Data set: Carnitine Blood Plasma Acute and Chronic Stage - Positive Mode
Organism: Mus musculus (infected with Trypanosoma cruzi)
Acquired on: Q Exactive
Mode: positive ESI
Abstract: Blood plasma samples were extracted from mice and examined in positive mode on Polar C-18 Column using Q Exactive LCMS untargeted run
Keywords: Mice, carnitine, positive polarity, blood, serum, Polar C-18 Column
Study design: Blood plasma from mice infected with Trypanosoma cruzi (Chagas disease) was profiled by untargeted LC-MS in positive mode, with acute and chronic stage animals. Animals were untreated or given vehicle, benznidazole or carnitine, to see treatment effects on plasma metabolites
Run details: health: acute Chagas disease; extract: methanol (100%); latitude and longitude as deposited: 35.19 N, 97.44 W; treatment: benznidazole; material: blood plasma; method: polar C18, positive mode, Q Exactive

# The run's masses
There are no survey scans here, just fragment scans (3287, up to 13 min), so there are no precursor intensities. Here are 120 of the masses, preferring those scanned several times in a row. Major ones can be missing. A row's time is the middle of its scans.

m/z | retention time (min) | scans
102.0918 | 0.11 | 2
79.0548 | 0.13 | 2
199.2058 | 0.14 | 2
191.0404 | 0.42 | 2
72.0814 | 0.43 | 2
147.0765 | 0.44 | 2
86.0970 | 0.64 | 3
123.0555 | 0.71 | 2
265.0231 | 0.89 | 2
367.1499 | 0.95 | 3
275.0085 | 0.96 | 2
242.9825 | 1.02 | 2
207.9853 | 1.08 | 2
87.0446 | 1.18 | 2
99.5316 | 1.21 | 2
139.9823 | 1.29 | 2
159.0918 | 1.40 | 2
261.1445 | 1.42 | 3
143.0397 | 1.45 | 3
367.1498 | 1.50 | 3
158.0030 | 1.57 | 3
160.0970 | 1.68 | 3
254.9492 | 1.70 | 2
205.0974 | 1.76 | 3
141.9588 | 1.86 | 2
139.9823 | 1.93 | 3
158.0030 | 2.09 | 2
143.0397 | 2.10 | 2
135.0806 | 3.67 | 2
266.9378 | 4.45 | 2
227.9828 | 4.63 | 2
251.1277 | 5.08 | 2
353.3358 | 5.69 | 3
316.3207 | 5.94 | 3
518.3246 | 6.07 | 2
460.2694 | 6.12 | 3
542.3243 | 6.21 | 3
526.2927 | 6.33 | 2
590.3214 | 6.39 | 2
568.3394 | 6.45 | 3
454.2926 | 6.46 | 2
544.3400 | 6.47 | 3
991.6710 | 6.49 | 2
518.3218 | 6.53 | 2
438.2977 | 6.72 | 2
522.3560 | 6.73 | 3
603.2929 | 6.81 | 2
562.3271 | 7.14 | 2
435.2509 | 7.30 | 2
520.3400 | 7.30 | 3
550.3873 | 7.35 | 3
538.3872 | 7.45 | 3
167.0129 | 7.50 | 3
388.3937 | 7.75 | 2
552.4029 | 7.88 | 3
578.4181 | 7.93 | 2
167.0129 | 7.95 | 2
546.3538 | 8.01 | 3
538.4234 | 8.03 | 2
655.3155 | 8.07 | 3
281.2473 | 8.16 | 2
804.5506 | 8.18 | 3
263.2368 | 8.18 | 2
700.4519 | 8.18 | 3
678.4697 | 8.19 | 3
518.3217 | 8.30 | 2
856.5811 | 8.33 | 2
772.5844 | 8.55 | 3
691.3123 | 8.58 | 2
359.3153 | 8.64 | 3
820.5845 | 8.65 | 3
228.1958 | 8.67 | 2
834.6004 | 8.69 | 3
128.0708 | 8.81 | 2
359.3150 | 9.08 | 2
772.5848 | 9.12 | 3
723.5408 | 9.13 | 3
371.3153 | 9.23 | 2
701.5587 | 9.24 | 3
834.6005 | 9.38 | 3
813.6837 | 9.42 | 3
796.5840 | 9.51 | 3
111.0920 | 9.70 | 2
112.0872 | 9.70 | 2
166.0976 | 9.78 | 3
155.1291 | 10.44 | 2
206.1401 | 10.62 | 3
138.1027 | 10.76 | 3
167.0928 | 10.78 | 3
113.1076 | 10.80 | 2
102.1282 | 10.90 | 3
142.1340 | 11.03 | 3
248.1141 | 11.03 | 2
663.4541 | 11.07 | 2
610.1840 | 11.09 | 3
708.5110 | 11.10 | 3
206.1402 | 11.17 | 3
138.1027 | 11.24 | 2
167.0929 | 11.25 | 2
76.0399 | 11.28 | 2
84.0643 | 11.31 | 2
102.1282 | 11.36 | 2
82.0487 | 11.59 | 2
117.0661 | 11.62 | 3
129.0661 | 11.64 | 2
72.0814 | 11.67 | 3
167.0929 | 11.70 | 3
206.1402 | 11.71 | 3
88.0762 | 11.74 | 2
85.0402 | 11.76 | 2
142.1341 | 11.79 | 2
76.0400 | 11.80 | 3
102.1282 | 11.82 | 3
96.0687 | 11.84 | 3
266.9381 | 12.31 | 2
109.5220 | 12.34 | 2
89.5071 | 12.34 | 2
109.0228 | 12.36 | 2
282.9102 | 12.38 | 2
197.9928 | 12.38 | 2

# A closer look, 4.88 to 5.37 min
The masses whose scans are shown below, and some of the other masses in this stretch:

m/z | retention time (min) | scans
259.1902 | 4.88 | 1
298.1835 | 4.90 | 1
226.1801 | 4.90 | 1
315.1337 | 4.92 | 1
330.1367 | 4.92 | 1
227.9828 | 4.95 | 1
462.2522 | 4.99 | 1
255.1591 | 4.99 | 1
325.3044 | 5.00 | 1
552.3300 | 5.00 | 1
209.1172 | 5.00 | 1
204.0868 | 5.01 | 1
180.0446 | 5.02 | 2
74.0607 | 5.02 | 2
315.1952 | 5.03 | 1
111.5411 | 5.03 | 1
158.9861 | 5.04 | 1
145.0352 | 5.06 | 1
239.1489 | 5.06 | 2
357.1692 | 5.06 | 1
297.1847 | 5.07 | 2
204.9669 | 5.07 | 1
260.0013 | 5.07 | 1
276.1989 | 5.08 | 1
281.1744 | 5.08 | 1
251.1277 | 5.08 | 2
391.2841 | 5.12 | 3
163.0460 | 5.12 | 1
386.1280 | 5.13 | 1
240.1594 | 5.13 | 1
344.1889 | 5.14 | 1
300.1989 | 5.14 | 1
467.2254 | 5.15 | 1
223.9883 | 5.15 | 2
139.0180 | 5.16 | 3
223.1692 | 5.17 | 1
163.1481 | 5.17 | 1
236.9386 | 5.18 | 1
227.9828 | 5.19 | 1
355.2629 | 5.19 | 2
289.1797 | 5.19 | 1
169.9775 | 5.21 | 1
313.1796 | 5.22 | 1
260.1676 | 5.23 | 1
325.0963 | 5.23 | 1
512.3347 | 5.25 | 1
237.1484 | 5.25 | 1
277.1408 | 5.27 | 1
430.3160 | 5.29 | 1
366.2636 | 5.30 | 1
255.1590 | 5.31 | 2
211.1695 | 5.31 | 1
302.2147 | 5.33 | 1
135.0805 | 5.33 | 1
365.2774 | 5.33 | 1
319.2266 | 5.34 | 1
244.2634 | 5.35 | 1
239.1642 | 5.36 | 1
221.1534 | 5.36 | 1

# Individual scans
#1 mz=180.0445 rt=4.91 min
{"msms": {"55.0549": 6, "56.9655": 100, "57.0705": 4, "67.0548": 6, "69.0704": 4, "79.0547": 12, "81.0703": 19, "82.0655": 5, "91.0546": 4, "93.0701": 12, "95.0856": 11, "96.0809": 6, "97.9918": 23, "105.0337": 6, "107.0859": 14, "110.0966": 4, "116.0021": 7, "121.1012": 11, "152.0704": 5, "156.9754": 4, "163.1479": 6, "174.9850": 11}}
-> Reads as calcium adduct ion (CaC6H10N3O+). Confidence 0.55.

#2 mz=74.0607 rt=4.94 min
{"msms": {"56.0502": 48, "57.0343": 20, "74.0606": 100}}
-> Tentative composition C3H8NO+. Confidence 0.89.
Peak assignments: 56.0502 C3H6N+; 57.0343 C3H5O+; 74.0606 C3H8NO+ (precursor)
Possible structures for C3H7NO [M+H]+ (probability): 2-aminoprop-2-en-1-ol, C=C(N)CO (0.15); N-Methylacetamide, CNC(C)=O (0.11); Propanamide, CCC(N)=O (0.09); 3-aminoprop-2-en-1-ol, NC=CCO (0.08); Aminoacetone, CC(=O)CN (0.07); not listed (0.50)

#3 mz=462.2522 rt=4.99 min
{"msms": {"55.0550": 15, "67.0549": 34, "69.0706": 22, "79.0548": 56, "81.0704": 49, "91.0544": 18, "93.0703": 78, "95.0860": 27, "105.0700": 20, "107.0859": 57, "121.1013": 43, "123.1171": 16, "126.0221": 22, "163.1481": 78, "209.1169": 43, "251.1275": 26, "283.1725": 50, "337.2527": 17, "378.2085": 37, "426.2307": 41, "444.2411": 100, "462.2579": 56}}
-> By mass alone: 163.1481 C12H19+, 123.1171 C9H15+, 121.1013 C9H13+, 107.0859 C8H11+, 105.0700 C8H9+, 95.0860 C7H11+, 93.0703 C7H9+, 91.0544 C7H7+, 81.0704 C6H9+, 79.0548 C6H7+, 69.0706 C5H9+, 67.0549 C5H7+, 55.0550 C4H7+. Often a marker: 91.0544 (benzyl or tropylium); isomers are possible.

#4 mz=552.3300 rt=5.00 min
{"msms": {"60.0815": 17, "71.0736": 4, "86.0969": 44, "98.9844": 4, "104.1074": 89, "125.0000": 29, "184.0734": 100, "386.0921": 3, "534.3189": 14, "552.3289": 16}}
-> A weak lead: LPC 18:2;O2, C26H50NO9P, [M+H]+. Confidence 0.91.
Peak assignments: 60.0815 C3H10N+; 86.0969 C5H12N+; 98.9844 H4O4P+; 104.1074 C5H14NO+; 125.0000 C2H6O4P+; 184.0734 C5H15NO4P+; 534.3189 C26H49NO8P+; 552.3289 C26H51NO9P+ (precursor)

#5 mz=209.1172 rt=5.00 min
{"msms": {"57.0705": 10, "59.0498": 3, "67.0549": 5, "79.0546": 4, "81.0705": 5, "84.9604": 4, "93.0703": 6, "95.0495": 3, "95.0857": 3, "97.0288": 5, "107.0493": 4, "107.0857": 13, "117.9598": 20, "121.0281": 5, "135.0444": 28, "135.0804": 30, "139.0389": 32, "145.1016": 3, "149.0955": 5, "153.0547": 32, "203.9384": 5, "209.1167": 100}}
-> The ion is C12H17O3+. Possibly formed in the source. Confidence 0.99.
Peak assignments: 57.0705 C4H9+; 59.0498 C3H7O+; 67.0549 C5H7+; 79.0546 C6H7+; 81.0705 C6H9+; 93.0703 C7H9+; 95.0495 C6H7O+; 95.0857 C7H11+; 97.0288 C5H5O2+; 107.0493 C7H7O+; 107.0857 C8H11+; 121.0281 C7H5O2+; 135.0444 C8H7O2+; 135.0804 C9H11O+; 139.0389 C7H7O3+; 145.1016 C11H13+; 153.0547 C8H9O3+; 209.1167 C12H17O3+ (precursor)

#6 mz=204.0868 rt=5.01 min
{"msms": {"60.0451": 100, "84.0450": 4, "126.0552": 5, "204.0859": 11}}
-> The ion is C8H14NO5+. Confidence 0.99.
Peak assignments: 60.0451 C2H6NO+; 126.0552 C6H8NO2+; 204.0859 C8H14NO5+ (precursor)

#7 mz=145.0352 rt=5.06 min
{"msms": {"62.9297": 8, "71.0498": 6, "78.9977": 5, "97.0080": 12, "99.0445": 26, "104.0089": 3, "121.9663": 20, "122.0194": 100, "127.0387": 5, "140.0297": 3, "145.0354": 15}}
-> No confident match or formula.

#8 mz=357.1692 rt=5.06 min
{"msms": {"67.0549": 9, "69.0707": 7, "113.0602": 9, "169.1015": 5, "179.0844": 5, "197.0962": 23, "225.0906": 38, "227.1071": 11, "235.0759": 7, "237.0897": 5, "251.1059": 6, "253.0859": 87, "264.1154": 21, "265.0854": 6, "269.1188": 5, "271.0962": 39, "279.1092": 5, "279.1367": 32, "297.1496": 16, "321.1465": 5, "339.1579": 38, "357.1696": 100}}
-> The ion is C21H25O5+. Confidence 0.99.
Peak assignments: 67.0549 C5H7+; 69.0707 C5H9+; 113.0602 C6H9O2+; 169.1015 C13H13+; 197.0962 C14H13O+; 227.1071 C15H15O2+; 253.0859 C16H13O3+; 264.1154 C18H16O2+•; 269.1188 C17H17O3+; 271.0962 C16H15O4+; 297.1496 C19H21O3+; 357.1696 C21H25O5+ (precursor)

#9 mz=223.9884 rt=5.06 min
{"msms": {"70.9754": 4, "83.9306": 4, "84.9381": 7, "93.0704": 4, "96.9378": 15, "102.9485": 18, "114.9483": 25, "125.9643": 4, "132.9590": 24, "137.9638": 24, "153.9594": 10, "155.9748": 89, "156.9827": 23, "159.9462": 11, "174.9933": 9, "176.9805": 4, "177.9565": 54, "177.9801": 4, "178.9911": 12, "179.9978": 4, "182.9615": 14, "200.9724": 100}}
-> Reads as inorganic or metal-containing ion. Confidence 0.80.

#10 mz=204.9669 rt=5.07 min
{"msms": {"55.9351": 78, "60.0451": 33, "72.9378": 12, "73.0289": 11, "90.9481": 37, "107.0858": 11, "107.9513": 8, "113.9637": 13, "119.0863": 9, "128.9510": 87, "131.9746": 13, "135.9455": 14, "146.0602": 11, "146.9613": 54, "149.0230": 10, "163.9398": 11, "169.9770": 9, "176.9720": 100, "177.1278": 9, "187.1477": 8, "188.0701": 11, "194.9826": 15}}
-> Reads as inorganic or metal-containing ion. Confidence 0.80.

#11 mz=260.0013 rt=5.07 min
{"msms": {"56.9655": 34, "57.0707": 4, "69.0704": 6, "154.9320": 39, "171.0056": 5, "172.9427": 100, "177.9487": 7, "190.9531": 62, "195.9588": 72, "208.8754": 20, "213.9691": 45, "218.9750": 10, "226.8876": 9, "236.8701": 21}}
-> Reads as inorganic or metal-containing ion. Confidence 0.80.

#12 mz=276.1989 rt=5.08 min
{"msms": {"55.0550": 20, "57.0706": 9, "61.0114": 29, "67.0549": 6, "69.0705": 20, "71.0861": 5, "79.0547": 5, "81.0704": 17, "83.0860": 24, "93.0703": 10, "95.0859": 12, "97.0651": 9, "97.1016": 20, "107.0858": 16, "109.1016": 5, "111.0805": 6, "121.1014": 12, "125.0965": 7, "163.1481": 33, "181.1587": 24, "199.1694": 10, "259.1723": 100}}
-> Precursor loses NH3 to 259.1723. Formula candidates: C14H30NO2S+ 0.87. The first would be C14H29NO2S as [M+H]+. If C14H30NO2S+: fragment formulas: 259.1723 C14H27O2S+, 199.1694 C12H23O2+, 181.1587 C12H21O+, 163.1481 C12H19+, 125.0965 C8H13O+, 121.1014 C9H13+, 111.0805 C7H11O+, 109.1016 C8H13+, 107.0858 C8H11+, 97.1016 C7H13+, 97.0651 C6H9O+, 95.0859 C7H11+, 93.0703 C7H9+, 83.0860 C6H11+, 81.0704 C6H9+, 79.0547 C6H7+, 71.0861 C5H11+, 69.0705 C5H9+, 67.0549 C5H7+, 61.0114 C2H5S+, 57.0706 C4H9+, 55.0550 C4H7+.

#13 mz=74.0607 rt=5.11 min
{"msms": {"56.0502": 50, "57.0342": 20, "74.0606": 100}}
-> Tentative composition C3H8NO+. Confidence 0.89.
Peak assignments: 56.0502 C3H6N+; 57.0342 C3H5O+; 74.0606 C3H8NO+ (precursor)
Possible structures for C3H7NO [M+H]+ (probability): 2-aminoprop-2-en-1-ol, C=C(N)CO (0.15); N-Methylacetamide, CNC(C)=O (0.11); Propanamide, CCC(N)=O (0.09); 3-aminoprop-2-en-1-ol, NC=CCO (0.08); Aminoacetone, CC(=O)CN (0.07); not listed (0.50)

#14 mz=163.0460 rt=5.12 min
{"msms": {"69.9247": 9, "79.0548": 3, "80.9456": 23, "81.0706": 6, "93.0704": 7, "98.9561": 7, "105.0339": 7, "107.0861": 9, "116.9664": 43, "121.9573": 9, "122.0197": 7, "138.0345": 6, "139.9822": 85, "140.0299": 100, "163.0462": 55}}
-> No confident match or formula.

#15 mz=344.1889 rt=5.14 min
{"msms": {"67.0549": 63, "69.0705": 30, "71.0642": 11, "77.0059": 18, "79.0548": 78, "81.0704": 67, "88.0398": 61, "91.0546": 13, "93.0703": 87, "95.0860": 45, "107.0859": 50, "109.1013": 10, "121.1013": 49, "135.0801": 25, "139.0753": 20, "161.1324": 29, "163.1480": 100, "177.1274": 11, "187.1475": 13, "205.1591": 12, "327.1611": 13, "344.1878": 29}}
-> Tentative composition C17H30NO4S+. Confidence 0.88.
Peak assignments: 67.0549 C5H7+; 69.0705 C5H9+; 77.0059 C2H5OS+; 79.0548 C6H7+; 81.0704 C6H9+; 88.0398 C3H6NO2+; 91.0546 C7H7+; 93.0703 C7H9+; 95.0860 C7H11+; 107.0859 C8H11+; 109.1013 C8H13+; 121.1013 C9H13+; 135.0801 C9H11O+; 139.0753 C8H11O2+; 161.1324 C12H17+; 163.1480 C12H19+; 177.1274 C12H17O+; 205.1591 C14H21O+; 344.1878 C17H30NO4S+ (precursor)

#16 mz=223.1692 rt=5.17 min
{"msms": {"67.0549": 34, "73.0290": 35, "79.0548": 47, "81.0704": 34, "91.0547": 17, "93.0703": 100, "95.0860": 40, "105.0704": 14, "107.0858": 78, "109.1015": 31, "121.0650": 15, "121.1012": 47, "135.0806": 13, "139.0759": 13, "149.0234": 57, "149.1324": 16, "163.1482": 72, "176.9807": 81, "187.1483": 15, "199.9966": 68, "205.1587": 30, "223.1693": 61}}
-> The ion is C14H23O2+. Confidence 0.97.
Peak assignments: 67.0549 C5H7+; 73.0290 C3H5O2+; 79.0548 C6H7+; 81.0704 C6H9+; 91.0547 C7H7+; 93.0703 C7H9+; 95.0860 C7H11+; 105.0704 C8H9+; 107.0858 C8H11+; 109.1015 C8H13+; 121.0650 C8H9O+; 121.1012 C9H13+; 135.0806 C9H11O+; 139.0759 C8H11O2+; 149.1324 C11H17+; 163.1482 C12H19+; 187.1483 C14H19+; 205.1587 C14H21O+; 223.1693 C14H23O2+ (precursor)

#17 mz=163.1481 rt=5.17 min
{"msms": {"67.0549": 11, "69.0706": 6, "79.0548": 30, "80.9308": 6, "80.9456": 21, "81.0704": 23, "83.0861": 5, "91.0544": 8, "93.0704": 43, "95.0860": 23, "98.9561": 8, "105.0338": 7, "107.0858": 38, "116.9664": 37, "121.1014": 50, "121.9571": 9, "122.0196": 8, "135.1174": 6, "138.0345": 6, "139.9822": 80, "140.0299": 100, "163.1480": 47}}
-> The ion is C12H19+. Possibly formed in the source.

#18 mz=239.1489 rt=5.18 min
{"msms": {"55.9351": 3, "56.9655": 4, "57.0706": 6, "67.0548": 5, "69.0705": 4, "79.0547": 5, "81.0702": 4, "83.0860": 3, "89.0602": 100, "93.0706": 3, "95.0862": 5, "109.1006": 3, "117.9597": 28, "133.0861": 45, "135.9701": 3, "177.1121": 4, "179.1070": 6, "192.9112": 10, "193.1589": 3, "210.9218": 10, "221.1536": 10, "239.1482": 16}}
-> Likely pentaethylene glycol, OCCOCCOCCOCCOCCO (C10H22O6, [M+H]+). Confidence 0.86. Likely class: Organooxygen compounds.
Peak assignments: 57.0706 C4H9+; 67.0548 C5H7+; 69.0705 C5H9+; 79.0547 C6H7+; 81.0702 C6H9+; 89.0602 C4H9O2+ (*CCOCCO); 95.0862 C7H11+; 133.0861 C6H13O3+ (*CCOCCOCCO); 239.1482 C10H23O6+ (precursor)
Possible structures for C10H22O6 [M+H]+ (probability): pentaethylene glycol, OCCOCCOCCOCCOCCO (0.86); not listed (0.14)

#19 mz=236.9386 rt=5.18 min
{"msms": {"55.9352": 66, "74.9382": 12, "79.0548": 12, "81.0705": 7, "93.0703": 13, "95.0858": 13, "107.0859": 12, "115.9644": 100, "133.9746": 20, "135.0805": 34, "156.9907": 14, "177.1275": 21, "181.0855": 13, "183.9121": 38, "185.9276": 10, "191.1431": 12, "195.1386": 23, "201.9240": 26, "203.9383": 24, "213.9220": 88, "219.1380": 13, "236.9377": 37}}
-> Reads as inorganic or metal-containing ion. Confidence 0.80.

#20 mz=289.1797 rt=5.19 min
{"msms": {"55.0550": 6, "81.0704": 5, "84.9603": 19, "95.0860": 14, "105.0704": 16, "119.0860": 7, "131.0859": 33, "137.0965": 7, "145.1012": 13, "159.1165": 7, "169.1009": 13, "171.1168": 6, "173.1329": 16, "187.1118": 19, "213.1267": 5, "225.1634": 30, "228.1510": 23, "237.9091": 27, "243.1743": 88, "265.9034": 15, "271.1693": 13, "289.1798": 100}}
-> Likely formula C18H24O3 ([M+H]+, ion C18H25O3+). Confidence 0.86.
Peak assignments: 55.0550 C4H7+; 81.0704 C6H9+; 95.0860 C7H11+; 105.0704 C8H9+; 119.0860 C9H11+; 131.0859 C10H11+; 137.0965 C9H13O+; 145.1012 C11H13+; 159.1165 C12H15+; 169.1009 C13H13+; 171.1168 C13H15+; 173.1329 C13H17+; 187.1118 C13H15O+; 228.1510 C16H20O+•; 243.1743 C17H23O+; 271.1693 C18H23O2+; 289.1798 C18H25O3+ (precursor)
Possible structures for C18H24O3 [M+H]+ (probability): C=CC1(C)CC(C2(C)C3=C(CCC3=O)CCC2C)OC1=O (0.04); CC1(C)C2CCC3CCCC4C(C=O)C(C(=O)O)=C(C2)C341 (0.03); CC1CCC2C3=C1C(=O)OC3C1(C)CC(=O)CC1CC2C (0.03); not listed (0.90)

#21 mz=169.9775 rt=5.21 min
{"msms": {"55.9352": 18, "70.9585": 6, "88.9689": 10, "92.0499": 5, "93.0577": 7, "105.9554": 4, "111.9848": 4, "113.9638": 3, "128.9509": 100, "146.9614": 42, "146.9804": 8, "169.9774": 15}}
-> Reads as inorganic or metal-containing ion. Confidence 0.80.

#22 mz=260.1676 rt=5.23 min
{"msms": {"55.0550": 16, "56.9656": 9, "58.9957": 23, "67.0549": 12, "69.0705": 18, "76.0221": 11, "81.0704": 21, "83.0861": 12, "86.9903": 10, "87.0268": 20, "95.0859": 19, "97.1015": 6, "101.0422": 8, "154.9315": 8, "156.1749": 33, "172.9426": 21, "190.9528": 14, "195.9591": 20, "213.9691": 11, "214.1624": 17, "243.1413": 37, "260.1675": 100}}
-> [M+H]+ of C13H25NO2S; best candidate, uncertain: 2-nonyl-1,3-thiazolidine-4-carboxylic acid, CCCCCCCCCC1NC(C(=O)O)CS1. Confidence 0.55. Likely class: Carboxylic acids and derivatives.
Peak assignments: 55.0550 C4H7+; 58.9957 C2H3S+; 67.0549 C5H7+; 69.0705 C5H9+; 76.0221 C2H6NS+; 81.0704 C6H9+; 83.0861 C6H11+; 86.9903 C3H3OS+; 87.0268 C4H7S+; 95.0859 C7H11+; 97.1015 C7H13+; 101.0422 C5H9S+; 156.1749 C10H22N+; 214.1624 C12H24NS+; 243.1413 C13H23O2S+; 260.1675 C13H26NO2S+ (precursor)
Possible structures for C13H25NO2S [M+H]+ (probability): 2-nonyl-1,3-thiazolidine-4-carboxylic acid, CCCCCCCCCC1NC(C(=O)O)CS1 (0.55); not listed (0.45)

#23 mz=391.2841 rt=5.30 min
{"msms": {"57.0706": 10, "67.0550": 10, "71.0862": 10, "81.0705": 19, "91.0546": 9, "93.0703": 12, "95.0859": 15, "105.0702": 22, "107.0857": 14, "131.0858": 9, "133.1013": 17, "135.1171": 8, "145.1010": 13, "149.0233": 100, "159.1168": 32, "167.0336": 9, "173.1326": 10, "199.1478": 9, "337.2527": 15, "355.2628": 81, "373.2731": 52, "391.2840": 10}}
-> Likely 12-Ketolithocholic acid, CC(CCC(=O)O)C1CCC2C3CCC4CC(O)CCC4(C)C3CC(=O)C12C or a close isomer (C24H38O4, [M+H]+). Confidence 0.73. Likely class: Steroids and steroid derivatives.
Peak assignments: 57.0706 C4H9+; 67.0550 C5H7+; 71.0862 C5H11+; 81.0705 C6H9+; 91.0546 C7H7+; 93.0703 C7H9+; 95.0859 C7H11+; 105.0702 C8H9+; 107.0857 C8H11+; 131.0858 C10H11+; 133.1013 C10H13+; 135.1171 C10H15+; 145.1010 C11H13+; 149.0233 C8H5O3+; 159.1168 C12H15+; 167.0336 C8H7O4+; 173.1326 C13H17+; 199.1478 C15H19+; 337.2527 C24H33O+; 355.2628 C24H35O2+; 391.2840 C24H39O4+ (precursor)
Possible structures for C24H38O4 [M+H]+ (probability): 12-Ketolithocholic acid, CC(CCC(=O)O)C1CCC2C3CCC4CC(O)CCC4(C)C3CC(=O)C12C (0.28); 3beta-Hydroxy-11-oxo-5beta-cholan-24-oic Acid, CC(CCC(=O)O)C1CCC2C3CCC4CC(O)CCC4(C)C3C(=O)CC12C (0.12); 3alpha,7beta-Dihydroxy-5beta-chol-22-en-24-oic Acid, CC(C=CC(=O)O)C1CCC2C3C(O)CC4CC(O)CCC4(C)C3CCC12C (0.06); 7beta-Hydroxy-12-oxo-5beta-cholan-24-oic Acid, CC(CCC(=O)O)C1CCC2C3C(O)CC4CCCCC4(C)C3CC(=O)C12C (0.05); not listed (0.49)

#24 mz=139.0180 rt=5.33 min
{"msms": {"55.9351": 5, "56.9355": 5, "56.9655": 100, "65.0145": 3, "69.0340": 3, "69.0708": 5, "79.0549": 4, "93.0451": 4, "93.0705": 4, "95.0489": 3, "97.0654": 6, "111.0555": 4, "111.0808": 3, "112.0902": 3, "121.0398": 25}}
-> Reads as calcium adduct ion (CaC4H7N2O+). This scan alone may not settle the call. Confidence 0.90.

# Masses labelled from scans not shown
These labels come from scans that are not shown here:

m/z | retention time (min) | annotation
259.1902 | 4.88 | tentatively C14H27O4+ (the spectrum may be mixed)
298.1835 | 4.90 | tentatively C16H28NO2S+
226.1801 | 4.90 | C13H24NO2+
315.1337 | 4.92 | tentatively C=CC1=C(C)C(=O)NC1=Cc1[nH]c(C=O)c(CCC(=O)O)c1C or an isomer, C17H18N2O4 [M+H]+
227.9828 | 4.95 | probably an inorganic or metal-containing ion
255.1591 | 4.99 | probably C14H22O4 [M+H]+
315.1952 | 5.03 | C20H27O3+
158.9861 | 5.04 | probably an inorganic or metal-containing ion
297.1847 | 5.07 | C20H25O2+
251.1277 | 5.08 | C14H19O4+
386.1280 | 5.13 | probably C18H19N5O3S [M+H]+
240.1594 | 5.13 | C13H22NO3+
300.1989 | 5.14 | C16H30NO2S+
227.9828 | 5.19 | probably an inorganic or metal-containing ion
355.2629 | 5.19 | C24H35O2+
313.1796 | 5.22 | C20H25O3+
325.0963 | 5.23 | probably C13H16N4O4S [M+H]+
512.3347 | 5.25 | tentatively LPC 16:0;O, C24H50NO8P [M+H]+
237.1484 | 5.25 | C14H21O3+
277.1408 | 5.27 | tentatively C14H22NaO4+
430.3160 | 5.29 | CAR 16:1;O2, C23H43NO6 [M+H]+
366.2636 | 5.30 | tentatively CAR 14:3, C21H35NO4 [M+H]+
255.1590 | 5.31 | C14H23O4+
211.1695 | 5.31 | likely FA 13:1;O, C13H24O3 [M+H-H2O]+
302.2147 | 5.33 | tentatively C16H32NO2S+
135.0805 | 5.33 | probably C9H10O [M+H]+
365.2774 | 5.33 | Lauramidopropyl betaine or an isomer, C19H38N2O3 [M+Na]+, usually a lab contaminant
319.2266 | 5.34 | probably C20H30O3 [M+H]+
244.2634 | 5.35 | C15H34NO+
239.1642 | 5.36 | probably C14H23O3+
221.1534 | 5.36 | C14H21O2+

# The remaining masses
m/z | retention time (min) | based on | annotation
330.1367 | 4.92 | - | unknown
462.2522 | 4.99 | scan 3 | unknown
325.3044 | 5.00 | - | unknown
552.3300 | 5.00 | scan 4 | tentatively LPC 18:2;O2, C26H50NO9P [M+H]+
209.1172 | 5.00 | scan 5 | C12H17O3+
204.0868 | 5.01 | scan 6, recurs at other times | C8H14NO5+ (perhaps background, or a peak's tail)
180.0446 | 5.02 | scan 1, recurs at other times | probably a calcium adduct ion (perhaps background, or a peak's tail)
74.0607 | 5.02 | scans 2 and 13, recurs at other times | tentatively C3H8NO+ (perhaps background, or a peak's tail)
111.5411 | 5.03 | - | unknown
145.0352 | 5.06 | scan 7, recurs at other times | unknown (perhaps background, or a peak's tail)
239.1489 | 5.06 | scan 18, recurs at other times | likely pentaethylene glycol, C10H22O6 [M+H]+, usually a lab contaminant (perhaps background, or a peak's tail)
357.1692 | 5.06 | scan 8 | C21H25O5+
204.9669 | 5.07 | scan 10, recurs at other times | probably an inorganic or metal-containing ion (perhaps background, or a peak's tail)
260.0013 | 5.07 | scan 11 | probably an inorganic or metal-containing ion
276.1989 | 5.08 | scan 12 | unknown
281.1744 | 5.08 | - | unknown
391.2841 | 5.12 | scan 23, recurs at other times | likely 12-Ketolithocholic acid or an isomer, C24H38O4 [M+H]+ (perhaps background, or a peak's tail)
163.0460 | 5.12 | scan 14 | unknown
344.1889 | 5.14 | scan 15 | tentatively C17H30NO4S+
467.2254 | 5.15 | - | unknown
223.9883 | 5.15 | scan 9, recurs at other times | probably an inorganic or metal-containing ion (perhaps background, or a peak's tail)
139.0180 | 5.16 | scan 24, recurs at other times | probably a calcium adduct ion (perhaps background, or a peak's tail)
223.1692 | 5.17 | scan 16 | C14H23O2+
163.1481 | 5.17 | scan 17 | probably C12H19+
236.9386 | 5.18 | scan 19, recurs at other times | probably an inorganic or metal-containing ion (perhaps background, or a peak's tail)
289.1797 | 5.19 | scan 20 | probably C18H24O3 [M+H]+
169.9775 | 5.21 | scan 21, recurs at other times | probably an inorganic or metal-containing ion (perhaps background, or a peak's tail)
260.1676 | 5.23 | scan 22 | tentatively 2-nonyl-1,3-thiazolidine-4-carboxylic acid, C13H25NO2S [M+H]+